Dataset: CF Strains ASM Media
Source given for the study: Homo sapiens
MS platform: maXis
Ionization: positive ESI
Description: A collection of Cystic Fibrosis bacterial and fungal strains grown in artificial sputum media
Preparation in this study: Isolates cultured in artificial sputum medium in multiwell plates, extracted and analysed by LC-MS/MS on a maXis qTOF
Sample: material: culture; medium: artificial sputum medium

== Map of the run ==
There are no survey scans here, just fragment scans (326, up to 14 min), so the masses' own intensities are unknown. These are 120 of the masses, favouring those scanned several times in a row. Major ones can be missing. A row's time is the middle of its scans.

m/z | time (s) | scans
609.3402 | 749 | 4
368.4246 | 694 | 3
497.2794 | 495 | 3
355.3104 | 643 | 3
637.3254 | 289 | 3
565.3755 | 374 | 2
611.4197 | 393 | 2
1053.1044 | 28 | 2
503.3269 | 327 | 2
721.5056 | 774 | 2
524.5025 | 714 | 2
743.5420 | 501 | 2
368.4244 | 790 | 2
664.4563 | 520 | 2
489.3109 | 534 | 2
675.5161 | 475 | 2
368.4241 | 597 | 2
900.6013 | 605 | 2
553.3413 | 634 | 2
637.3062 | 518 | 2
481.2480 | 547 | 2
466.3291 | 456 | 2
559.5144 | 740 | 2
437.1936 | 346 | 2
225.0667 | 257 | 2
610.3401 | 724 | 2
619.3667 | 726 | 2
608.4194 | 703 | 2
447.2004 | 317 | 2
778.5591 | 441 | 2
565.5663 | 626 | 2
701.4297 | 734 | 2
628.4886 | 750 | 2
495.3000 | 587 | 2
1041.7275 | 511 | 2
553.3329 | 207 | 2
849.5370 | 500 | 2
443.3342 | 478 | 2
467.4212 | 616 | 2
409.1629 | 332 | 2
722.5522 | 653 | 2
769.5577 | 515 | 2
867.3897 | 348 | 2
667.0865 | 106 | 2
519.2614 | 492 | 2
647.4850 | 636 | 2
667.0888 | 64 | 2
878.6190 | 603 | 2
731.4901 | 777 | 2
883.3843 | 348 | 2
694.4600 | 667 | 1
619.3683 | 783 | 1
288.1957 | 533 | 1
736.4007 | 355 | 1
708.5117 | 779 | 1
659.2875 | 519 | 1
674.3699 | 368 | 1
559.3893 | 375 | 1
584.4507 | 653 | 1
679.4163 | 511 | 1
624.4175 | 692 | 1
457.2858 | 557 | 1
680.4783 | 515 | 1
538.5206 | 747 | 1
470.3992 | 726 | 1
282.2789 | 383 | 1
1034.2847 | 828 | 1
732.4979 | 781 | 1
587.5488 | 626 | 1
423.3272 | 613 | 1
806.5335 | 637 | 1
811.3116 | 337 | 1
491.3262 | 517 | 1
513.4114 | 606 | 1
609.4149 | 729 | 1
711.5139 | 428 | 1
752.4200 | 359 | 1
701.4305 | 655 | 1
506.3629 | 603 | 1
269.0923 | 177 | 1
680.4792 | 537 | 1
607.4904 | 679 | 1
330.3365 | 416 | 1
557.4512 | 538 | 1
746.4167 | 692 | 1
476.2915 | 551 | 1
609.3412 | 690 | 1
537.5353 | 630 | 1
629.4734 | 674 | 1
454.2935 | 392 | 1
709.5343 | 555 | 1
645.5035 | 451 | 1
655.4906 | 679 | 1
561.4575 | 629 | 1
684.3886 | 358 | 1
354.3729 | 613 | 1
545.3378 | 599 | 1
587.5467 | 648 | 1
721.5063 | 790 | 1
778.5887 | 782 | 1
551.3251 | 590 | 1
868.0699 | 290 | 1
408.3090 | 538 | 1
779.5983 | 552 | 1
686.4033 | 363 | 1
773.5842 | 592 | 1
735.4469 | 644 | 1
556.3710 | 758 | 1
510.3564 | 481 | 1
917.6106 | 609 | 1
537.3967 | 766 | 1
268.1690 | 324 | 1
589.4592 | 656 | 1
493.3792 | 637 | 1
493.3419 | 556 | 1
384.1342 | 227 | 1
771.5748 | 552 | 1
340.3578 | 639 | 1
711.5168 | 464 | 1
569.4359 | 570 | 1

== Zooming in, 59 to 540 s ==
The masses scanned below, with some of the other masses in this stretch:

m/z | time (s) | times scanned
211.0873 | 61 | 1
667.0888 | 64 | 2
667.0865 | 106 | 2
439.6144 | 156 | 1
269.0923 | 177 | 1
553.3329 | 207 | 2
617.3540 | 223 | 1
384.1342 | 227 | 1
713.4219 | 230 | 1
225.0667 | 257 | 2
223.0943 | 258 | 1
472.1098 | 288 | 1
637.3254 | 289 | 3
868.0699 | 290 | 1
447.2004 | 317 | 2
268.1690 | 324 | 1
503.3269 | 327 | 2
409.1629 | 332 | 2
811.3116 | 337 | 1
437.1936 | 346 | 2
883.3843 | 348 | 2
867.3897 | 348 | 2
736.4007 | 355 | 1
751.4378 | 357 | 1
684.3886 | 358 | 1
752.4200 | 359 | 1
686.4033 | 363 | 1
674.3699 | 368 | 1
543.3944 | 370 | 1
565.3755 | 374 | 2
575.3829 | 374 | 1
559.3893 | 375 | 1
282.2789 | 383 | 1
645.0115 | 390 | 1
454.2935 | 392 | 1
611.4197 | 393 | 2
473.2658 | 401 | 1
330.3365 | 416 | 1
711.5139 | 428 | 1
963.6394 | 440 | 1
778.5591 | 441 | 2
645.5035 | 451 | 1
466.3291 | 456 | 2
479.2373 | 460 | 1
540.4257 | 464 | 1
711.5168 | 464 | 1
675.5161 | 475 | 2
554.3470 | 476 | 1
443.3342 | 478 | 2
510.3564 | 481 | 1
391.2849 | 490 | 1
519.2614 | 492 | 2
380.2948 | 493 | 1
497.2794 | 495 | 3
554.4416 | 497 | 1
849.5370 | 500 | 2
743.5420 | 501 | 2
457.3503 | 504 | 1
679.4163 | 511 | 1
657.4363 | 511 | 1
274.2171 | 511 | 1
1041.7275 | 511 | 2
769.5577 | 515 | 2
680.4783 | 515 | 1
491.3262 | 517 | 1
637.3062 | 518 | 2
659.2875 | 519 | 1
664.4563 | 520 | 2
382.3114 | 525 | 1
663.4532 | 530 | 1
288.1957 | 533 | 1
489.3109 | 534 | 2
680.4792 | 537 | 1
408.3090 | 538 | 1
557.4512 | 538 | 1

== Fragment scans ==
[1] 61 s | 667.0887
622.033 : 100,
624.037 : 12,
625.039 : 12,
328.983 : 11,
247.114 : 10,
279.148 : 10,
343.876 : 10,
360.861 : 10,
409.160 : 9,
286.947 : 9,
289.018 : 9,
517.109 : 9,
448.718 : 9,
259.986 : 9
Losses from the precursor: C3H6 to 625.039, C2H7N to 622.033.

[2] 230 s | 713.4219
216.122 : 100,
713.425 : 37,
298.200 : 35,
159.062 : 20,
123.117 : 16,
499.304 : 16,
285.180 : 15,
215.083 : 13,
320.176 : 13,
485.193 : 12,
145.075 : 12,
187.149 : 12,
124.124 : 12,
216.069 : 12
Low-mass fragments fit 123.117 C9H15+.

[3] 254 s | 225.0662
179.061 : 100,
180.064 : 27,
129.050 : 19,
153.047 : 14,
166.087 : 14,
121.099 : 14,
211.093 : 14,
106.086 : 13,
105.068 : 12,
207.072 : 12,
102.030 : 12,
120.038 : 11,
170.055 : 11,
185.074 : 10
[M+H]+ of C13H8N2O2; best candidate, uncertain: phenazine-1-carboxylic acid, O=C(O)c1cccc2nc3ccccc3nc12. Some main peaks are unassigned, so the spectrum may be mixed.

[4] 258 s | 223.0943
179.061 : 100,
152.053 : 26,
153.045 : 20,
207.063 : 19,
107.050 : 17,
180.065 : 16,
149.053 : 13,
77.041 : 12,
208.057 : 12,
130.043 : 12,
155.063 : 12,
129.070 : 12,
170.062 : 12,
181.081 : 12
No annotation.

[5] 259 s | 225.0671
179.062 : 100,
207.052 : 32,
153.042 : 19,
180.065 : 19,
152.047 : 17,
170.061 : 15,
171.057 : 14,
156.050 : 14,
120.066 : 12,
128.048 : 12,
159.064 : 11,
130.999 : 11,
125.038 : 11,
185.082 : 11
[M+H]+ of C13H8N2O2; best candidate, uncertain: phenazine-1-carboxylic acid, O=C(O)c1cccc2nc3ccccc3nc12. Some main peaks are unassigned, so the spectrum may be mixed.

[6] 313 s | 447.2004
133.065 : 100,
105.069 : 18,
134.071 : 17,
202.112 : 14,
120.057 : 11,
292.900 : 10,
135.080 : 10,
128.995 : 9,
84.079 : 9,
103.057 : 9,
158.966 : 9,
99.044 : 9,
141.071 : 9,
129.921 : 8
Ion formula probably C24H31O8+. (p = 0.85).
Fragment ions:
  99.044 C5H7O2+
  105.069 C8H9+
  133.065 C9H9O+
  135.080 C9H11O+
  141.071 C11H9+

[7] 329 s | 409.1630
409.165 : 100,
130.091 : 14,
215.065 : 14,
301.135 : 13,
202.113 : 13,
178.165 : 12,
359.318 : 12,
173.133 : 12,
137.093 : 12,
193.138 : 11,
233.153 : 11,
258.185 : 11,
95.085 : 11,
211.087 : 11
Ion formula probably C22H26NaO6+. This scan alone may not settle the call.

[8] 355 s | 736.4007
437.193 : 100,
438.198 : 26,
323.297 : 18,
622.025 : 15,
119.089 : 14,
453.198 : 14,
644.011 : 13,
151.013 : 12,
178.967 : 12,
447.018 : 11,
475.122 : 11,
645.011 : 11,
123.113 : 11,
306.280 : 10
No annotation.

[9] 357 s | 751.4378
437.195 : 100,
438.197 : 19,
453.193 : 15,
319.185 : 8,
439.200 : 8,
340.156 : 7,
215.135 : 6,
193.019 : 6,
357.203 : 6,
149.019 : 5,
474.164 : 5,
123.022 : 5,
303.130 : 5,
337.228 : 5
No annotation.

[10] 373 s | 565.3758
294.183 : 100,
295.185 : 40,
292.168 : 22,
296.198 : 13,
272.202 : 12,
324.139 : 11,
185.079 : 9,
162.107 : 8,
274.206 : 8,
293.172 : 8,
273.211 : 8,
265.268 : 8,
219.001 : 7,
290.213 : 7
Ion formula probably C36H50N2NaO2+. This ion alone may not settle the call. (p = 0.81).
Fragment ions:
  272.202 C18H26NO+
  290.213 C18H28NO2+
  296.198 C18H27NNaO+
  324.139 C21H19NNaO+

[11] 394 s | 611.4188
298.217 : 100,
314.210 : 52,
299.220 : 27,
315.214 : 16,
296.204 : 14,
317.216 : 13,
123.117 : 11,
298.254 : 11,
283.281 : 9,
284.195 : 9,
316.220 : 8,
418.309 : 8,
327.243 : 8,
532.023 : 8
Low-mass fragments fit 123.117 C9H15+.

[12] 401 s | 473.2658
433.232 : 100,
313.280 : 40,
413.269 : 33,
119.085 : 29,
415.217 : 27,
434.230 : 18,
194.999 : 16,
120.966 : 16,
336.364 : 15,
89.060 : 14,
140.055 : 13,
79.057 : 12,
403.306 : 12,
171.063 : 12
Low-mass fragments fit 119.085 C9H11+, 89.060 C4H9O2+.

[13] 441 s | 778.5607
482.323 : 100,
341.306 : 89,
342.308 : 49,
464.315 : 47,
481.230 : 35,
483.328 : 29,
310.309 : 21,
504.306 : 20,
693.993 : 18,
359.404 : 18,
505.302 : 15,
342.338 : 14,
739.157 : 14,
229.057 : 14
Ion formula probably C41H81NO10P+. (p = 0.57).
Fragment ions:
  310.309 C20H40NO+
  341.306 C21H41O3+
  342.338 C21H44NO2+
  464.315 C23H47NO6P+
  482.323 C23H49NO7P+

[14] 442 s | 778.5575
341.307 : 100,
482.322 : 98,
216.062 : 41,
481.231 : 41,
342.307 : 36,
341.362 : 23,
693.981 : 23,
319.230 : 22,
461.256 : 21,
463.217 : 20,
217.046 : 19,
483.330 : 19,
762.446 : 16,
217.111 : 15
Ion formula probably C41H81NO10P+. (p = 0.59).
Fragment ions:
  216.062 C5H15NO6P+
  217.046 C5H14O7P+
  341.307 C21H41O3+
  482.322 C23H49NO7P+
  483.330 C27H47O7+

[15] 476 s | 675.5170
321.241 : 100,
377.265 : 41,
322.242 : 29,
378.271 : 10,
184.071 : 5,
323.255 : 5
Ion formula probably C39H72NaO7+. (p = 0.50).
Fragment ions:
  323.255 C18H36NaO3+
  377.265 C21H38NaO4+

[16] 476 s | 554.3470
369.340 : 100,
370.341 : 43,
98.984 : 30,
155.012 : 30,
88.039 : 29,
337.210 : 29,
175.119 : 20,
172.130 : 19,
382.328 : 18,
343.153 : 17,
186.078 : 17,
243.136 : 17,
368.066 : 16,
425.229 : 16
Composition C26H53NO9P+; not identified further. This scan alone may not settle the call.

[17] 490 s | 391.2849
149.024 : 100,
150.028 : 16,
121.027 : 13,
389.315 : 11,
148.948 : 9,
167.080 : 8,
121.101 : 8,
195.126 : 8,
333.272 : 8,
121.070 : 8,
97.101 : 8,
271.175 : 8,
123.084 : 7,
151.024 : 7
C24H39O4+; most likely C24H38O4 as [M+H]+. No structure assigned. (p = 0.90).
Chance of each structure for C24H38O4 [M+H]+:
  2-hexadecoxycarbonylbenzoic acid, CCCCCCCCCCCCCCCCOC(=O)c1ccccc1C(=O)O (5%)
  Dioctyl Phthalate, CCCCCCCCOC(=O)c1ccccc1C(=O)OCCCCCCCC (4%)
  2-O-octan-3-yl 1-O-octyl benzene-1,2-dicarboxylate, CCCCCCCCOC(=O)c1ccccc1C(=O)OC(CC)CCCCC (3%)
  none of these (88%)
Fragment ions:
  97.101 C7H13+
  121.027 C7H5O2+
  121.101 C9H13+
  149.024 C8H5O3+

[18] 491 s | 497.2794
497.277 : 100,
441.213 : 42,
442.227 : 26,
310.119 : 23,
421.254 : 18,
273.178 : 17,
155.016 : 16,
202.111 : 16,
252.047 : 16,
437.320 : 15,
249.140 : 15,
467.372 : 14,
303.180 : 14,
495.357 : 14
Ion formula probably C28H43NaO4P+. This ion alone may not settle the call.

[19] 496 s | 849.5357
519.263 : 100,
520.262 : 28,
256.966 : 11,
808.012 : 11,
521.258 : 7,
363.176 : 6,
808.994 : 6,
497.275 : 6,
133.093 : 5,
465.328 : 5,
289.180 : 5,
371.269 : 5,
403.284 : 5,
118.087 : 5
Ion formula probably C44H79N2NaO10P+. This ion alone may not settle the call. (p = 0.69).
Fragment ions:
  118.087 C5H12NO2+
  520.262 C22H44NNaO9P+

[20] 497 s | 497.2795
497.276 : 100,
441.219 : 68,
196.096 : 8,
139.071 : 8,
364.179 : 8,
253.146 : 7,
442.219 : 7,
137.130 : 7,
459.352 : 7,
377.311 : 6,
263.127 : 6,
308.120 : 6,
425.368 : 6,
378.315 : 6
C28H43NaO4P+; most likely C28H43O4P as [M+Na]+. No structure assigned. This ion alone may not settle the call. (p = 0.72).
Fragment ions:
  441.219 C24H35NaO4P+ (C4H8 lost)
  497.276 C28H43NaO4P+ precursor

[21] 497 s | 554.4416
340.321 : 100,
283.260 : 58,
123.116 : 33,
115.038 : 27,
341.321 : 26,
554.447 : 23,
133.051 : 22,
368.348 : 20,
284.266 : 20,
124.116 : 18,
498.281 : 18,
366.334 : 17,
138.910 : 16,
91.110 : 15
Ion formula probably C32H60NO6+. This scan alone may not settle the call.

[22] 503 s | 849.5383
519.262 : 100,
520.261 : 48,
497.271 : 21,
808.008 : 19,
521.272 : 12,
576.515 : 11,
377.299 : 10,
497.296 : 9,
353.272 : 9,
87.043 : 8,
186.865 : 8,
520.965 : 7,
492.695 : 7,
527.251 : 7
Ion formula probably C44H79N2NaO10P+. This ion alone may not settle the call. (p = 0.69).
Fragment ions:
  87.043 C4H7O2+
  520.261 C22H44NNaO9P+

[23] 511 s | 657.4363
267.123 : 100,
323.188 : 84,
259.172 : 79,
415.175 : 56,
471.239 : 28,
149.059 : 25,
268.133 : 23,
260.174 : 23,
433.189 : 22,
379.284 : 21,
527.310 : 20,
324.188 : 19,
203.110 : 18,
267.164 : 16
Ion formula probably C39H61O8+. This scan alone may not settle the call.

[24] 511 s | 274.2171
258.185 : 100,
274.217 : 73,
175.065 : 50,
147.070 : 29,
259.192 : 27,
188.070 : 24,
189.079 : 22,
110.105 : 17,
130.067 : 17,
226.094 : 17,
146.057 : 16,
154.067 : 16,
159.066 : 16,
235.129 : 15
Ion formula probably C18H28NO+. Some main peaks are unassigned, so the spectrum may be mixed.

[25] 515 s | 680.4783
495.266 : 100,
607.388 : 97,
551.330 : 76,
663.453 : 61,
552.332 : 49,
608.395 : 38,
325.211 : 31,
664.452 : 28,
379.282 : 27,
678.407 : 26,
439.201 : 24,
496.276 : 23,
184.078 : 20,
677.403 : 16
Ion formula probably C42H67NO4P+. (p = 0.61).
Fragment ions:
  439.201 C26H32O4P+
  495.266 C30H40O4P+ (C12H27N lost)
  551.330 C34H48O4P+ (C8H19N lost)
  607.388 C38H56O4P+ (C4H11N lost)
  663.453 C42H64O4P+ (NH3 lost)
  664.452 C41H63NO4P+ (CH4 lost)

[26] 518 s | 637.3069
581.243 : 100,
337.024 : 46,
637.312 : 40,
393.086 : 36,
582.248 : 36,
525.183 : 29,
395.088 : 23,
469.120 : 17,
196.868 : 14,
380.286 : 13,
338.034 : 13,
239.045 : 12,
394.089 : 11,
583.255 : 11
Ion formula probably C33H51O8P2+. (p = 0.58).
Chance of each structure for C33H50O8P2 [M+H]+:
  CC(C)(C)c1ccc(OP2(=O)OCC3(CO2)COP(=O)(Oc2ccc(C(C)(C)C)cc2C(C)(C)C)OC3)c(C(C)(C)C)c1 (47%)
  none of these (53%)
Fragment ions:
  239.045 C4H17O7P2+
  393.086 C15H23O8P2+
  469.120 C21H27O8P2+ (C12H24 lost)
  525.183 C25H35O8P2+ (C8H16 lost)
  581.243 C29H43O8P2+ (C4H8 lost)
  583.255 C29H45O8P2+ (C4H6 lost)
  637.312 C33H51O8P2+ precursor

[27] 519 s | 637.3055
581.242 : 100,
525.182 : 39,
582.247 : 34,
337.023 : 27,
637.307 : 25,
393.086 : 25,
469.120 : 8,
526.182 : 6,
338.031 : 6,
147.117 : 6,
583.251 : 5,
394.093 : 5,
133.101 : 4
Ion formula probably C33H51O8P2+. (p = 0.58).
Chance of each structure for C33H50O8P2 [M+H]+:
  CC(C)(C)c1ccc(OP2(=O)OCC3(CO2)COP(=O)(Oc2ccc(C(C)(C)C)cc2C(C)(C)C)OC3)c(C(C)(C)C)c1 (47%)
  none of these (53%)
Fragment ions:
  133.101 C10H13+
  147.117 C11H15+
  393.086 C15H23O8P2+
  469.120 C21H27O8P2+ (C12H24 lost)
  525.182 C25H35O8P2+ (C8H16 lost)
  581.242 C29H43O8P2+ (C4H8 lost)
  637.307 C33H51O8P2+ precursor

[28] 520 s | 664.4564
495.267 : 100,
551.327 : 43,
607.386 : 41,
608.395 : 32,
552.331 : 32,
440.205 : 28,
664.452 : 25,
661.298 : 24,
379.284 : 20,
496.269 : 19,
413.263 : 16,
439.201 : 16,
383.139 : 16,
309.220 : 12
Ion formula probably C42H64O4P+. The selected precursor is its M+1 isotope peak. (p = 0.89)

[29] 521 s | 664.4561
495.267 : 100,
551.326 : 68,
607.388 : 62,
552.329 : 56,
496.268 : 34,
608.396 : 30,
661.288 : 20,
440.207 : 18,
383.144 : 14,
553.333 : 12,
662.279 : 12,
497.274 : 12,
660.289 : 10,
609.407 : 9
Ion formula probably C42H64O4P+. The selected precursor is its M+1 isotope peak. (p = 0.82)

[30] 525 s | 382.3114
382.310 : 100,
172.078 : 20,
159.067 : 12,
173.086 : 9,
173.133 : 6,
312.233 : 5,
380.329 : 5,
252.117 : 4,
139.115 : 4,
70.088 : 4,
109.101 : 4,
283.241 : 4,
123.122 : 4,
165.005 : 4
Composition C26H40NO+; not identified further. This scan alone may not settle the call.

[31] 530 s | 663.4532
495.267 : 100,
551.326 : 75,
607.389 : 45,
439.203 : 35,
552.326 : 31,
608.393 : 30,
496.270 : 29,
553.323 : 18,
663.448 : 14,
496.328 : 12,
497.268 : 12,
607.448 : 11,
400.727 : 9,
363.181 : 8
[M+H]+ of C42H63O4P; best candidate, uncertain: Tris(2,4-di-tert-butylphenyl)phosphate, CC(C)(C)c1ccc(OP(=O)(Oc2ccc(C(C)(C)C)cc2C(C)(C)C)Oc2ccc(C(C)(C)C)cc2C(C)(C)C)c(C(C)(C)C)c1. (p = 0.54).
Chance of each structure for C42H63O4P [M+H]+:
  Tris(2,4-di-tert-butylphenyl)phosphate, CC(C)(C)c1ccc(OP(=O)(Oc2ccc(C(C)(C)C)cc2C(C)(C)C)Oc2ccc(C(C)(C)C)cc2C(C)(C)C)c(C(C)(C)C)c1 (54%)
  tris(2,6-ditert-butylphenyl) phosphate, CC(C)(C)c1cccc(C(C)(C)C)c1OP(=O)(Oc1c(C(C)(C)C)cccc1C(C)(C)C)Oc1c(C(C)(C)C)cccc1C(C)(C)C (5%)
  tris(2,5-ditert-butylphenyl) phosphate, CC(C)(C)c1ccc(C(C)(C)C)c(OP(=O)(Oc2cc(C(C)(C)C)ccc2C(C)(C)C)Oc2cc(C(C)(C)C)ccc2C(C)(C)C)c1 (3%)
  none of these (38%)
Fragment ions:
  439.203 C26H32O4P+
  495.267 C30H40O4P+ (C12H24 lost)
  551.326 C34H48O4P+ (C8H16 lost)
  607.389 C38H56O4P+ (C4H8 lost)
  663.448 C42H64O4P+ precursor

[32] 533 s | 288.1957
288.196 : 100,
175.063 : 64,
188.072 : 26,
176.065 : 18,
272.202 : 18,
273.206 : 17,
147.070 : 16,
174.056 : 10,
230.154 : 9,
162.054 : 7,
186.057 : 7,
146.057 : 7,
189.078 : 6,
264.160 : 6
Composition C18H26NO2+; not identified further.

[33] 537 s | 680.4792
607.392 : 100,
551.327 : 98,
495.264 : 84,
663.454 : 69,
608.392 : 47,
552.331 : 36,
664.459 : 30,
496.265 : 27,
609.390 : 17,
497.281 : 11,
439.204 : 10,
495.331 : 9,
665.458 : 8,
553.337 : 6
Likely Tris(2,4-di-tert-butylphenyl)phosphate, CC(C)(C)c1ccc(OP(=O)(Oc2ccc(C(C)(C)C)cc2C(C)(C)C)Oc2ccc(C(C)(C)C)cc2C(C)(C)C)c(C(C)(C)C)c1 (C42H63O4P, [M+NH4]+). (p = 0.73).
Chance of each structure for C42H63O4P [M+NH4]+:
  Tris(2,4-di-tert-butylphenyl)phosphate, CC(C)(C)c1ccc(OP(=O)(Oc2ccc(C(C)(C)C)cc2C(C)(C)C)Oc2ccc(C(C)(C)C)cc2C(C)(C)C)c(C(C)(C)C)c1 (73%)
  none of these (27%)
Fragment ions:
  439.204 C26H32O4P+
  495.264 C30H40O4P+ (C12H27N lost)
  497.281 C30H42O4P+ (C12H25N lost)
  551.327 C34H48O4P+ (C8H19N lost)
  607.392 C38H56O4P+ (C4H11N lost)
  663.454 C42H64O4P+ (NH3 lost)

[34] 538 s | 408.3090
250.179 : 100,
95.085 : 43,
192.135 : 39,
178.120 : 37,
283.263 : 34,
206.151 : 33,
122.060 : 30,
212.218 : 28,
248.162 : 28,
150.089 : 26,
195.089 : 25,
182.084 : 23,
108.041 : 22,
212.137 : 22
Ion formula probably C24H42NO4+. This scan alone may not settle the call. (p = 0.83).
Fragment ions:
  95.085 C7H11+
  122.060 C7H8NO+
  248.162 C15H22NO2+ (C9H20O2 lost)
  250.179 C15H24NO2+ (C9H18O2 lost)
  283.263 C18H35O2+ (C6H7NO2 lost)

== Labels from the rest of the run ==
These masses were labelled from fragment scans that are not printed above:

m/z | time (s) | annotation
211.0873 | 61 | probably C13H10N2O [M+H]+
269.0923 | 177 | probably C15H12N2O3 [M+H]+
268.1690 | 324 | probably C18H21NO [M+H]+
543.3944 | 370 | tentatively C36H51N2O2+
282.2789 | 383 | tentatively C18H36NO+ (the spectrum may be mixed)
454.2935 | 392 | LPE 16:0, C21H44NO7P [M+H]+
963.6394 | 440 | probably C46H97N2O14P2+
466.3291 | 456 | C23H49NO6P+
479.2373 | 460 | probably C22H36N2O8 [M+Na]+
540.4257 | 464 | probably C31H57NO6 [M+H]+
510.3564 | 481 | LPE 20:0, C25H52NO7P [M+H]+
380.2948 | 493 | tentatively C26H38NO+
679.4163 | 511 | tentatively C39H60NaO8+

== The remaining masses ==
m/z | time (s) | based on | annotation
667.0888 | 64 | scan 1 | no label
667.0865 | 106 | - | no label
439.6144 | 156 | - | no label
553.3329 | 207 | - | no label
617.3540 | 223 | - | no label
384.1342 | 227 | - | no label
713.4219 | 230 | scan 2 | no label
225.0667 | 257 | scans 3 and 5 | tentatively phenazine-1-carboxylic acid, C13H8N2O2 [M+H]+ (the spectrum may be mixed)
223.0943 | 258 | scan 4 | no label
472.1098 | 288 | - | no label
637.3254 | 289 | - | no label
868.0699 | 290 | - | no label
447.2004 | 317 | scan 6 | tentatively C24H31O8+
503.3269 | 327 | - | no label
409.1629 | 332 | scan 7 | tentatively C22H26NaO6+
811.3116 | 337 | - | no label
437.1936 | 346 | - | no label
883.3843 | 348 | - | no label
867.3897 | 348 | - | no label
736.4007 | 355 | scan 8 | no label
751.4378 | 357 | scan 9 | no label
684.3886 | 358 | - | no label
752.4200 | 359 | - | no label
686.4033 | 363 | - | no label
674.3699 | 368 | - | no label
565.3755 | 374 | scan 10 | tentatively C36H50N2NaO2+
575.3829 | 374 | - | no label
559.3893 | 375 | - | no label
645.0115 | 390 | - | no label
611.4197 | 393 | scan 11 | no label
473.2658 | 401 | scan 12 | no label
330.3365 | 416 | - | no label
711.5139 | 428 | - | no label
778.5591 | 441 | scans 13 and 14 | tentatively C41H81NO10P+
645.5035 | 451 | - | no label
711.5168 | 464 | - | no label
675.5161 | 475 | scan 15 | tentatively C39H72NaO7+
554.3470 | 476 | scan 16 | probably C26H53NO9P+
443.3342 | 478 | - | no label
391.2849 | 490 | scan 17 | probably C24H38O4 [M+H]+
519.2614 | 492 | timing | probably [M+2Na-H]+ of the molecule that gives 497.2794 (C28H43O4P)
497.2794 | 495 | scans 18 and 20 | probably C28H43O4P [M+Na]+
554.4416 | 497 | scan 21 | tentatively C32H60NO6+
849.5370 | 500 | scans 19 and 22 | tentatively C44H79N2NaO10P+
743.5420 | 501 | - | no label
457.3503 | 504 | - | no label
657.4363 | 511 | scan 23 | tentatively C39H61O8+
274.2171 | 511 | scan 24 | tentatively C18H28NO+ (the spectrum may be mixed)
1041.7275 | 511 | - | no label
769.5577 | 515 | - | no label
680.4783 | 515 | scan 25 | tentatively C42H67NO4P+
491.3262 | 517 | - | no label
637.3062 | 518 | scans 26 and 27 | tentatively C33H51O8P2+
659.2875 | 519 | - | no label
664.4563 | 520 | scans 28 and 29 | perhaps an isotope peak of C42H64O4P+
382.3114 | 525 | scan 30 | probably C26H40NO+
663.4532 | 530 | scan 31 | tentatively Tris(2,4-di-tert-butylphenyl)phosphate, C42H63O4P [M+H]+, usually a lab contaminant
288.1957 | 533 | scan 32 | probably C18H26NO2+
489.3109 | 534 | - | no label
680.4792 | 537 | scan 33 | likely Tris(2,4-di-tert-butylphenyl)phosphate, C42H63O4P [M+NH4]+, usually a lab contaminant
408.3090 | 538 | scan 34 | tentatively C24H42NO4+
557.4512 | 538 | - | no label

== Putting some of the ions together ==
- At 495 s, 2 masses probably come from one molecule, C28H43O4P: 497.2794 [M+Na]+ and 519.2614 [M+2Na-H]+.